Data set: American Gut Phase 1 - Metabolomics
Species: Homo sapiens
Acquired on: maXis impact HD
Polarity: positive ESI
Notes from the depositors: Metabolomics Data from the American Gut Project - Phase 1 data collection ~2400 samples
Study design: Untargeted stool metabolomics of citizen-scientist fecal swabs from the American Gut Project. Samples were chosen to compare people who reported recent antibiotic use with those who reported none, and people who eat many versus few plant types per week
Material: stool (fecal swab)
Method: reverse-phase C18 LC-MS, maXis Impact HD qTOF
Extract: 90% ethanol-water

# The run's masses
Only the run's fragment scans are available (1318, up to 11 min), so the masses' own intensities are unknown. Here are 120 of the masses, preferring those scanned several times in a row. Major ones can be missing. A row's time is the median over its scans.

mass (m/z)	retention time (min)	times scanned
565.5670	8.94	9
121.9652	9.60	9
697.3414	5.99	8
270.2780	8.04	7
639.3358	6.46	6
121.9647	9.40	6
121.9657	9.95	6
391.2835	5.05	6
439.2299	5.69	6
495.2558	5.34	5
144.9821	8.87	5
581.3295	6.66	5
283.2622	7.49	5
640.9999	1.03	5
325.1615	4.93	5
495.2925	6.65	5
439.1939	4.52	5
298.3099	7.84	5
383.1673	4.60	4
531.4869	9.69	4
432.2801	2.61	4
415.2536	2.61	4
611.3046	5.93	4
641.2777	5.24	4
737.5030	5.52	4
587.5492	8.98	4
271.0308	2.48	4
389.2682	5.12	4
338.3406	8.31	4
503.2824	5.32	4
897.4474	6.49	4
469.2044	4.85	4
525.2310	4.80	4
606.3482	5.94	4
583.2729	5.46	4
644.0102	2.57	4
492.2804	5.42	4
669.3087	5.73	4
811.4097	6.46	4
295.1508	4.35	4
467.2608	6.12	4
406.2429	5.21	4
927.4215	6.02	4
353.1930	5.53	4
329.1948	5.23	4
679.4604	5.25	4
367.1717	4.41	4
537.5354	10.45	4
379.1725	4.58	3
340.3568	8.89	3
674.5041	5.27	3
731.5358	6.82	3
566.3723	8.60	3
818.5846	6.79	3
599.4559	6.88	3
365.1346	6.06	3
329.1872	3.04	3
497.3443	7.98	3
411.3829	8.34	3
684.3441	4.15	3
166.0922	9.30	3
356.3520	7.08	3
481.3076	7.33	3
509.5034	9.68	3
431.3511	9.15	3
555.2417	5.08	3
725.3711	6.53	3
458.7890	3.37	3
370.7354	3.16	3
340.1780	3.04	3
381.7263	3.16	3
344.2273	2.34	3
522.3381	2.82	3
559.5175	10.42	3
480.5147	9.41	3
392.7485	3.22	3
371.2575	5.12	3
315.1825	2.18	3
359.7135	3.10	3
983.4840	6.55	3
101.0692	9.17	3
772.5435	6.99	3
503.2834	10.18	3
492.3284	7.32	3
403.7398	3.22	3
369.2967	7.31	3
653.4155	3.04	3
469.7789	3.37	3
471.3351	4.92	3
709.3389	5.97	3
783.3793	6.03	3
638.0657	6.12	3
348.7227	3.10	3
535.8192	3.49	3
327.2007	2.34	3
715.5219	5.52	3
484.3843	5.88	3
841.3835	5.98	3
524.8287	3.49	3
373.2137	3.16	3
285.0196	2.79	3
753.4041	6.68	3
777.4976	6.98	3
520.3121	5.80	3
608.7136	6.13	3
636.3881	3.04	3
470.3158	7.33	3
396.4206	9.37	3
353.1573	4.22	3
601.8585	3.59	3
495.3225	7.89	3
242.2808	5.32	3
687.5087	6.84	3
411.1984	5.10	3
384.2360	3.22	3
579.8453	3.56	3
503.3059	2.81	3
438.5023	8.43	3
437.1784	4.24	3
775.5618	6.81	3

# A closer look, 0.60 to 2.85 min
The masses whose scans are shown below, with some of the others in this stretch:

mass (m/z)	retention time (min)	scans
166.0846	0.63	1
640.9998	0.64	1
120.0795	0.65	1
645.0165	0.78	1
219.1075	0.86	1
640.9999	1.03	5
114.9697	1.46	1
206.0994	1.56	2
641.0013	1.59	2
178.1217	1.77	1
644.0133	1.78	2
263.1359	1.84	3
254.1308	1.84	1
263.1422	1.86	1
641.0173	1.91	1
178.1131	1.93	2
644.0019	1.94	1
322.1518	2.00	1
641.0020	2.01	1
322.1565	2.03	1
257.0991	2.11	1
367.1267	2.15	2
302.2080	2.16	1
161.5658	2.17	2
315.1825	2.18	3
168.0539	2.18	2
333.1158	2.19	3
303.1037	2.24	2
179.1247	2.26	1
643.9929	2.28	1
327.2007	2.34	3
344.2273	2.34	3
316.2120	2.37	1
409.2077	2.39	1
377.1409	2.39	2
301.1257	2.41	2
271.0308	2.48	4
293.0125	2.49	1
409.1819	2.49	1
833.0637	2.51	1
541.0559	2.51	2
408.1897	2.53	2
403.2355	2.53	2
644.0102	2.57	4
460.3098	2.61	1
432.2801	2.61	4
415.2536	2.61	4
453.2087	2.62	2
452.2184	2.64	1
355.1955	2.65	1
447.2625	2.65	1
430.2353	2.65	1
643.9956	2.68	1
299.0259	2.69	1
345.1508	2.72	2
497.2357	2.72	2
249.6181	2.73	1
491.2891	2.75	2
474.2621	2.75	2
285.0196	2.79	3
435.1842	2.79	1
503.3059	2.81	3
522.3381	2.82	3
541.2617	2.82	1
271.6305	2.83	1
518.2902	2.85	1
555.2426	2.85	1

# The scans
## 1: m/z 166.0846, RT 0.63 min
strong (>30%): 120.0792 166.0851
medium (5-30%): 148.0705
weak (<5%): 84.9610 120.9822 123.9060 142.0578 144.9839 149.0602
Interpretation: Best ion formula, uncertain: C7H13NNaO2+. This scan alone may not settle the call.

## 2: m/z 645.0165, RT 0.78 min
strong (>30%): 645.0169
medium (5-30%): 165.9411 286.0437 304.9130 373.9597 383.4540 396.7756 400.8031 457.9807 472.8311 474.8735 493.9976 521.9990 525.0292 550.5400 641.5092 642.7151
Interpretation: Likely inorganic or metal-containing ion. Confidence 0.65.

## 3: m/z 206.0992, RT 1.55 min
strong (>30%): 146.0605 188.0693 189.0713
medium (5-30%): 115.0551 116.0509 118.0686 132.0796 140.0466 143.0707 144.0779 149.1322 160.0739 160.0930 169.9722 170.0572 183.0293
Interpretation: Formula: undetermined. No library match.

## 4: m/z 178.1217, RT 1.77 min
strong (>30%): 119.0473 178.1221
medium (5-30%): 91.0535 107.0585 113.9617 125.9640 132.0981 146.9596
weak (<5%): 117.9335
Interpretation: Ion formula C11H16NO+; adduct and structure open. This scan alone may not settle the call.

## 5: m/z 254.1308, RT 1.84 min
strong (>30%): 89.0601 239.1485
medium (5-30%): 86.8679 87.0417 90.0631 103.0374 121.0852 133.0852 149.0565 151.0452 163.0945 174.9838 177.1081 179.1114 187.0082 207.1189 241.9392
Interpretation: Formula: undetermined. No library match.

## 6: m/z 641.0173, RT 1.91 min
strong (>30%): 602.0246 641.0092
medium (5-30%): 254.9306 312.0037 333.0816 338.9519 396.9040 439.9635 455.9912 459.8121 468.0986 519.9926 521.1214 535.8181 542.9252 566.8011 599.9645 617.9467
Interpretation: Likely inorganic or metal-containing ion. Confidence 0.65.

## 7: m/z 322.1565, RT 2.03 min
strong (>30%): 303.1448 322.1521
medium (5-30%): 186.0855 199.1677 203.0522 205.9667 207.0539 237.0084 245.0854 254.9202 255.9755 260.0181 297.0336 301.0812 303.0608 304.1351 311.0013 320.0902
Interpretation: Best ion formula, uncertain: C19H20N3O2+. This scan alone may not settle the call.

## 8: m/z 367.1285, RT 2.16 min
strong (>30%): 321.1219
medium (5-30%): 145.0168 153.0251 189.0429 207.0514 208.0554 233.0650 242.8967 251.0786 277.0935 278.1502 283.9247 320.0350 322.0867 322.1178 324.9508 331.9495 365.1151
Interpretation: Ion C20H19N2O5+, likely [M+H]+ of C20H18N2O5; structure open. Confidence 0.77.
Annotated peaks:
207.0514 C10H9NO4+•
251.0786 C12H13NO5+•
277.0935 C14H15NO5+•
321.1219 C19H17N2O3+

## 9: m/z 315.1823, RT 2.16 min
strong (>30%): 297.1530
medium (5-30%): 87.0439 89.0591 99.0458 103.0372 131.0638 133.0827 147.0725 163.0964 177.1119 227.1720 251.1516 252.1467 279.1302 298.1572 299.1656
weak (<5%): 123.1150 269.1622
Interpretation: Small ions: 89.0591 C4H9O2+, 87.0439 C4H7O2+. Commonly read as 89.0591 (polyethylene glycol unit), though other structures fit. Formula: undetermined. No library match.

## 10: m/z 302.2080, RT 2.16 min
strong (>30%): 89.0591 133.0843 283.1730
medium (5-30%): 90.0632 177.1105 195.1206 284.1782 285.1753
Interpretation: Probably not a sample metabolite as such: magnesium adduct ion, MgC16H31O2Na+. Confidence 0.53.

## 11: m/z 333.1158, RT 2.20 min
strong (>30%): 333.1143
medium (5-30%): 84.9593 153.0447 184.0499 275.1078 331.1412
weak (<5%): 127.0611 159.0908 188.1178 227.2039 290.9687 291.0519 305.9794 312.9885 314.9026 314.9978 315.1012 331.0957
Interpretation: Best ion formula, uncertain: C12H22NaO9+. This scan alone may not settle the call.

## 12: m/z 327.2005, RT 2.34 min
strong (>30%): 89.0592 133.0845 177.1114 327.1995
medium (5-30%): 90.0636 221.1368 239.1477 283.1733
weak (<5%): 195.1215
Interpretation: Ion formula C14H31O8+; adduct and structure open. Confidence 1.00.
Annotated peaks:
89.0592 C4H9O2+
177.1114 C8H17O4+
195.1215 C8H19O5+
221.1368 C10H21O5+
239.1477 C10H23O6+
283.1733 C12H27O7+
327.1995 precursor

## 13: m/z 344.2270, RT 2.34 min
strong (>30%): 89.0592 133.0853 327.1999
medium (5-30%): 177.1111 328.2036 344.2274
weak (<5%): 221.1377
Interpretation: C14H30O8, seen as [M+NH4]+; assigned to heptaethylene glycol, OCCOCCOCCOCCOCCOCCOCCO. Confidence 0.97. Class: Organooxygen compounds.
Annotated peaks:
89.0592 C4H9O2+ from *CCOCCO
133.0853 C6H13O3+ from *CCOCCOCCO
177.1111 C8H17O4+ from *CCOCCOCCOCCO
327.1999 C14H31O8+
344.2274 precursor
Structure candidates for C14H30O8 [M+NH4]+, most likely first:
heptaethylene glycol, OCCOCCOCCOCCOCCOCCOCCO: 97%
not listed: 3%

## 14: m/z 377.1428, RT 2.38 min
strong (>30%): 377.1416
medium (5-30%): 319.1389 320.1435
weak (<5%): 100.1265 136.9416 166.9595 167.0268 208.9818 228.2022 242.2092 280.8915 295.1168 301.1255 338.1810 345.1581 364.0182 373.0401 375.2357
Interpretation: Best ion formula, uncertain: C14H26NaO10+. This scan alone may not settle the call.

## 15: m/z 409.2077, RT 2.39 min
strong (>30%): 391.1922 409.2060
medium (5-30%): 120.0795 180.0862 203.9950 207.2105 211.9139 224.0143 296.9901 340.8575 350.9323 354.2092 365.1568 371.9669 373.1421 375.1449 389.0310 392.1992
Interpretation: Best ion formula, uncertain: C19H29N4O6+. This spectrum alone may not be enough to confirm it.

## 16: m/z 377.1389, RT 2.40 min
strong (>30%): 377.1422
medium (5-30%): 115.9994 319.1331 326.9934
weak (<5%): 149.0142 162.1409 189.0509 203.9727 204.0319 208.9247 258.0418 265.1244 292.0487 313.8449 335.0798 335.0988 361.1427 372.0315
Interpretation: Best ion formula, uncertain: C14H26NaO10+. This scan alone may not settle the call.

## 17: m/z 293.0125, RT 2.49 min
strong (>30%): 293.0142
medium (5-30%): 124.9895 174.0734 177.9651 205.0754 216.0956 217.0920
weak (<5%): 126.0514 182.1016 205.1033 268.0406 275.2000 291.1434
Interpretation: Best ion formula, uncertain: C9H10N4NaO2S2+. This scan alone may not settle the call.

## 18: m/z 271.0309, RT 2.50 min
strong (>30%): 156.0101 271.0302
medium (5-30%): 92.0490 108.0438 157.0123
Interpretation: C9H10N4O2S2, seen as [M+H]+. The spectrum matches sulfamethizole, Cc1nnc(NS(=O)(=O)c2ccc(N)cc2)s1 (MSI level 2).
Annotated peaks:
92.0490 C6H6N+ from *c1ccc(N)cc1
108.0438 C6H6NO+
271.0302 precursor

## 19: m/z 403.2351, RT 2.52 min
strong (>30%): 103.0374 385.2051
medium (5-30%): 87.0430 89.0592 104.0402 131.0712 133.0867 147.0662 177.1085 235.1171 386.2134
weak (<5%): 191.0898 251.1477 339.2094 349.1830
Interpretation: Probably not a sample metabolite as such: magnesium adduct ion, MgC14H36N4O6Na+. Confidence 0.73.

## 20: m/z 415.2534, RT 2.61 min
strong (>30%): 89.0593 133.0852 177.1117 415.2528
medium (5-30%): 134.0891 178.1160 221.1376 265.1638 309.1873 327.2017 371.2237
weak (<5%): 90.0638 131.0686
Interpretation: [M+H]+ of Nonaethylene glycol (C18H38O10); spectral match. OCCOCCOCCOCCOCCOCCOCCOCCOCCO. Belongs to Organic oxygen compounds > Organooxygen compounds.
Annotated peaks:
89.0593 C4H9O2+ from *CCOCCO
133.0852 C6H13O3+ from *CCOCCOCCO
177.1117 C8H17O4+ from *CCOCCOCCOCCO
221.1376 C10H21O5+ from *CCOCCOCCOCCOCCO
265.1638 C12H25O6+ from *CCOCCOCCOCCOCCOCCO
327.2017 C14H31O8+ from *OCCOCCOCCOCCOCCOCCOCCO
415.2528 precursor

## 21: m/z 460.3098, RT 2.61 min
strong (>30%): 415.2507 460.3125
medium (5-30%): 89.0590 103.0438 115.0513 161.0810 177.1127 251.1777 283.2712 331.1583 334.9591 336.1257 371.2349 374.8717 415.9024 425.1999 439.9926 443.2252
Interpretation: Losses from the precursor: C2H7N to 415.2507. Small ions: 89.0590 C4H9O2+. Commonly read as 89.0590 (polyethylene glycol unit), though other structures fit. Formula: undetermined. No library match.

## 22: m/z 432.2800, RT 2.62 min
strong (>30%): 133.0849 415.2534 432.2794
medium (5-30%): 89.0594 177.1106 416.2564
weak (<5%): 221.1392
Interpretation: Appears at about the same time as scan 20, and together they fit one molecule, C18H38O10, as [M+H]+ there and [M+NH4]+ here. [M+NH4]+ of C18H38O10, probably Nonaethylene glycol, OCCOCCOCCOCCOCCOCCOCCOCCOCCO. Confidence 0.87. Class: Organooxygen compounds.
Annotated peaks:
89.0594 C4H9O2+ from *CCOCCO
133.0849 C6H13O3+ from *CCOCCOCCO
221.1392 C10H21O5+ from *CCOCCOCCOCCOCCO
415.2534 C18H39O10+
432.2794 precursor
Structure candidates for C18H38O10 [M+NH4]+, most likely first:
Nonaethylene glycol, OCCOCCOCCOCCOCCOCCOCCOCCOCCO: 87%
not listed: 13%

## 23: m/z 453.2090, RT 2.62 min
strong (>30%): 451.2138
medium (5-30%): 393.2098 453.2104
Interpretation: Comes out with scan 20, and together they fit one molecule, C18H38O10, as [M+H]+ there and [M+K]+ here. The ion is then C18H38KO10+.

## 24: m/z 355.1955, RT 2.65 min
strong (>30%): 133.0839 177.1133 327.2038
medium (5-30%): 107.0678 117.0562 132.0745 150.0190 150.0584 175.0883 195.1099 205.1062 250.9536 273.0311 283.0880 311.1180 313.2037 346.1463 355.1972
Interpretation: Best ion formula, uncertain: C15H31O9+. Much of the strong signal is not assigned to this ion.

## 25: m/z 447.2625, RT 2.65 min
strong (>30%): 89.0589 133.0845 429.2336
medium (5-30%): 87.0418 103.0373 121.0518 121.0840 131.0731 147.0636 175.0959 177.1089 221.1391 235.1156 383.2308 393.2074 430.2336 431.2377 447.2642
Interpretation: Losses from the precursor: NH3 to 430.2336. Small ions: 89.0589 C4H9O2+. Commonly read as 89.0589 (polyethylene glycol unit), though other structures fit. Formula: undetermined. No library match.

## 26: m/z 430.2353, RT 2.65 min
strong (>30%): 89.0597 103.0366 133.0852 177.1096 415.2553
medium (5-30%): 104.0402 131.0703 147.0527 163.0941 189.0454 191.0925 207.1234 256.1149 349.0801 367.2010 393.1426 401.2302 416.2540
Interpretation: Small ions: 131.0703 C6H11O3+, 89.0597 C4H9O2+. Commonly read as 89.0597 (polyethylene glycol unit), though other structures fit. Formula: undetermined. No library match.

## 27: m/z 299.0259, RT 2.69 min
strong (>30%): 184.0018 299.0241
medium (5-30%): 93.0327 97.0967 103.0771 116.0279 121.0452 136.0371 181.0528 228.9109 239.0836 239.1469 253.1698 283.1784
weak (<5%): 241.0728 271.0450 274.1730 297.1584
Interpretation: Best ion formula, uncertain: C10H11N4O3S2+. Confidence 0.63.
Annotated peaks:
93.0327 C6H5O+
116.0279 C3H6N3S+
136.0371 C5H4N4O+•
181.0528 C7H9N4S+
184.0018 C8H8OS2+•
299.0241 precursor
Structure candidates for C10H10N4O3S2 [M+H]+, most likely first:
Cc1nnc(NS(=O)(=O)c2ccc(NC=O)cc2)s1 (in silico): 11%
not listed: 89%

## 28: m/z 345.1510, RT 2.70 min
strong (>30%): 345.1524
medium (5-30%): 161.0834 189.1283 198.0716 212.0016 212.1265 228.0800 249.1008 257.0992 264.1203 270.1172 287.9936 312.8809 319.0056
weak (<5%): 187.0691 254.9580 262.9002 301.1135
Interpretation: Best ion formula, uncertain: C14H26NaO8+. This ion alone may not settle the call.

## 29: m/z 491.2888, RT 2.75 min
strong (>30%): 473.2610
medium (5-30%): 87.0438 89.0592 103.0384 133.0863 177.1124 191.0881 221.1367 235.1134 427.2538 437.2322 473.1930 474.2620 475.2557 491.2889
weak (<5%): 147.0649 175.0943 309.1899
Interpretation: Best ion formula, uncertain: C28H44O5P+. This spectrum alone may not be enough to confirm it.

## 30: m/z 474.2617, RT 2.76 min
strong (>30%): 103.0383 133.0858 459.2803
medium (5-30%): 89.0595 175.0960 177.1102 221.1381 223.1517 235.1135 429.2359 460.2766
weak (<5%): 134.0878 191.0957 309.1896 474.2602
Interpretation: Small ions: 103.0383 C4H7O3+, 89.0595 C4H9O2+. Formula: undetermined. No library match.

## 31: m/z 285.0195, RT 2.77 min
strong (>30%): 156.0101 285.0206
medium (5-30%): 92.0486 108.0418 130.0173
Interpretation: [M+H]+ of C10H9ClN4O2S; best candidate, uncertain: Sulfachloropyridazine, Nc1ccc(S(=O)(=O)Nc2ccc(Cl)nn2)cc1. Confidence 0.54. Class: Benzene and substituted derivatives. This scan alone may not settle the call.
Annotated peaks:
92.0486 C6H6N+
156.0101 C4H4N4OS+•
285.0206 precursor
Structure candidates for C10H9ClN4O2S [M+H]+, most likely first:
Sulfachloropyridazine, Nc1ccc(S(=O)(=O)Nc2ccc(Cl)nn2)cc1: 54%
Sulfaclozine, Nc1ccc(S(=O)(=O)Nc2cncc(Cl)n2)cc1: 32%
not listed: 14%

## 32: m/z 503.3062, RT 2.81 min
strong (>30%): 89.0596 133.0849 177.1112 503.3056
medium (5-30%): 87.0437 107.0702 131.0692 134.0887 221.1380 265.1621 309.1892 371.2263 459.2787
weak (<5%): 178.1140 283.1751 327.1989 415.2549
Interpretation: Level 2: undecaethylene glycol | C22H46O12 | [M+H]+ | OCCOCCOCCOCCOCCOCCOCCOCCOCCOCCOCCO.
Annotated peaks:
87.0437 C4H7O2+
89.0596 C4H9O2+ from *CCOCCO
107.0702 C4H11O3+ from *OCCOCCO
131.0692 C6H11O3+
133.0849 C6H13O3+ from *CCOCCOCCO
177.1112 C8H17O4+ from *CCOCCOCCOCCO
221.1380 C10H21O5+ from *CCOCCOCCOCCOCCO
283.1751 C12H27O7+ from *OCCOCCOCCOCCOCCOCCO
327.1989 C14H31O8+ from *OCCOCCOCCOCCOCCOCCOCCO
503.3056 precursor

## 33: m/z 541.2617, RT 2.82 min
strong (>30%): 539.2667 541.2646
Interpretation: Appears at about the same time as scan 32, and the two masses fit one molecule, C22H46O12, as [M+H]+ there and [M+K]+ here. That would make the ion C22H46KO12+.

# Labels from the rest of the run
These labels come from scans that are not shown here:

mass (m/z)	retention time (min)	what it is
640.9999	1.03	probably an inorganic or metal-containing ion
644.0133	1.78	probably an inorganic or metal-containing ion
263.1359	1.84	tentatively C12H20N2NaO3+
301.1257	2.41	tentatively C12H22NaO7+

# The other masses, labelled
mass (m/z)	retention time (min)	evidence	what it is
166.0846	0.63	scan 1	tentatively C7H13NNaO2+
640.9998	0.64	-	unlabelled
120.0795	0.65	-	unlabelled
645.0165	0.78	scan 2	probably an inorganic or metal-containing ion
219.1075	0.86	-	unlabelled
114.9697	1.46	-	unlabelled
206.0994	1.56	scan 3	unlabelled
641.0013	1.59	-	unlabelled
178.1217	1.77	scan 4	probably C11H16NO+
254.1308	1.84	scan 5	unlabelled
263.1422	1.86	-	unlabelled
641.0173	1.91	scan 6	probably an inorganic or metal-containing ion
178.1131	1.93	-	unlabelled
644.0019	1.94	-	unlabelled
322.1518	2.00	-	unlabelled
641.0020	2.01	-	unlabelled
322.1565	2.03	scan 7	tentatively C19H20N3O2+
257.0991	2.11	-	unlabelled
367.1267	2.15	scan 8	probably C20H18N2O5 [M+H]+
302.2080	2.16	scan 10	probably a magnesium adduct ion
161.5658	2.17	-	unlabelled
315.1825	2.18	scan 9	unlabelled
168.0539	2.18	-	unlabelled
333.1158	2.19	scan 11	tentatively C12H22NaO9+
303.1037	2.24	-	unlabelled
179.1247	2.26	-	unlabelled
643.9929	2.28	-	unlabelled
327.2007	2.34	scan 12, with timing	probably [M+H]+ of the molecule that gives 344.2273 (heptaethylene glycol), usually a lab contaminant
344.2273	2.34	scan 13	heptaethylene glycol, C14H30O8 [M+NH4]+, usually a lab contaminant
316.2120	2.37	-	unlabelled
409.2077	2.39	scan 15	tentatively C19H29N4O6+
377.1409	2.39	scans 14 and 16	tentatively C14H26NaO10+
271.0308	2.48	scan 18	putatively sulfamethizole, C9H10N4O2S2 [M+H]+, often an added standard
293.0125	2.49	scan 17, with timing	probably [M+Na]+ of the molecule that gives 271.0308 (putatively sulfamethizole), often an added standard
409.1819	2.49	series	likely an ethoxylated polymer, in a series with steps of C2H4O
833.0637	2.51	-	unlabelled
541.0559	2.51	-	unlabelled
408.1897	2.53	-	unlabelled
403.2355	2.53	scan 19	probably a magnesium adduct ion
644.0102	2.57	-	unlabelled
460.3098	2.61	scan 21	unlabelled
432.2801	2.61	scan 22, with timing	probably [M+NH4]+ of the molecule that gives 415.2536 (putatively Nonaethylene glycol), usually a lab contaminant
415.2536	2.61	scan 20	putatively Nonaethylene glycol, C18H38O10 [M+H]+, usually a lab contaminant
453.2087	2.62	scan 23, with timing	probably [M+K]+ of the molecule that gives 415.2536 (putatively Nonaethylene glycol), usually a lab contaminant
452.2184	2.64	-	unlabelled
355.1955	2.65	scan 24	tentatively C15H31O9+ (the spectrum may be mixed)
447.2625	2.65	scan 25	unlabelled
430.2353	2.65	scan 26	unlabelled
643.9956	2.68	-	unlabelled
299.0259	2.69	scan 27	tentatively C10H11N4O3S2+
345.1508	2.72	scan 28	tentatively C14H26NaO8+
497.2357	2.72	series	likely an ethoxylated polymer, in a series with steps of C2H4O
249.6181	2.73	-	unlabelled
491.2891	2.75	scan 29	tentatively C28H44O5P+
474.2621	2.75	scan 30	unlabelled
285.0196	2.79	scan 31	tentatively Sulfachloropyridazine, C10H9ClN4O2S [M+H]+, often an added standard
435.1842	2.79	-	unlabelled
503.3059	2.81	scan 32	putatively undecaethylene glycol, C22H46O12 [M+H]+, usually a lab contaminant
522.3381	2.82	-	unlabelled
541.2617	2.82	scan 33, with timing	probably [M+K]+ of the molecule that gives 503.3059 (putatively undecaethylene glycol), usually a lab contaminant
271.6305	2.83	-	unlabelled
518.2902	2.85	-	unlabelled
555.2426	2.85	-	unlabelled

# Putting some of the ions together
- At 2.34 min, 2 masses probably come from one molecule, heptaethylene glycol (C14H30O8), usually a lab contaminant: 344.2273 [M+NH4]+ and 327.2007 [M+H]+.
- At 2.48 min, 2 masses probably come from one molecule, putatively sulfamethizole (C9H10N4O2S2), often an added standard: 271.0308 [M+H]+ and 293.0125 [M+Na]+.
- At 2.61 min, 3 masses probably come from one molecule, putatively Nonaethylene glycol (C18H38O10), usually a lab contaminant: 415.2536 [M+H]+, 432.2801 [M+NH4]+ and 453.2087 [M+K]+.
- At 2.81 min, 2 masses probably come from one molecule, putatively undecaethylene glycol (C22H46O12), usually a lab contaminant: 503.3059 [M+H]+ and 541.2617 [M+K]+.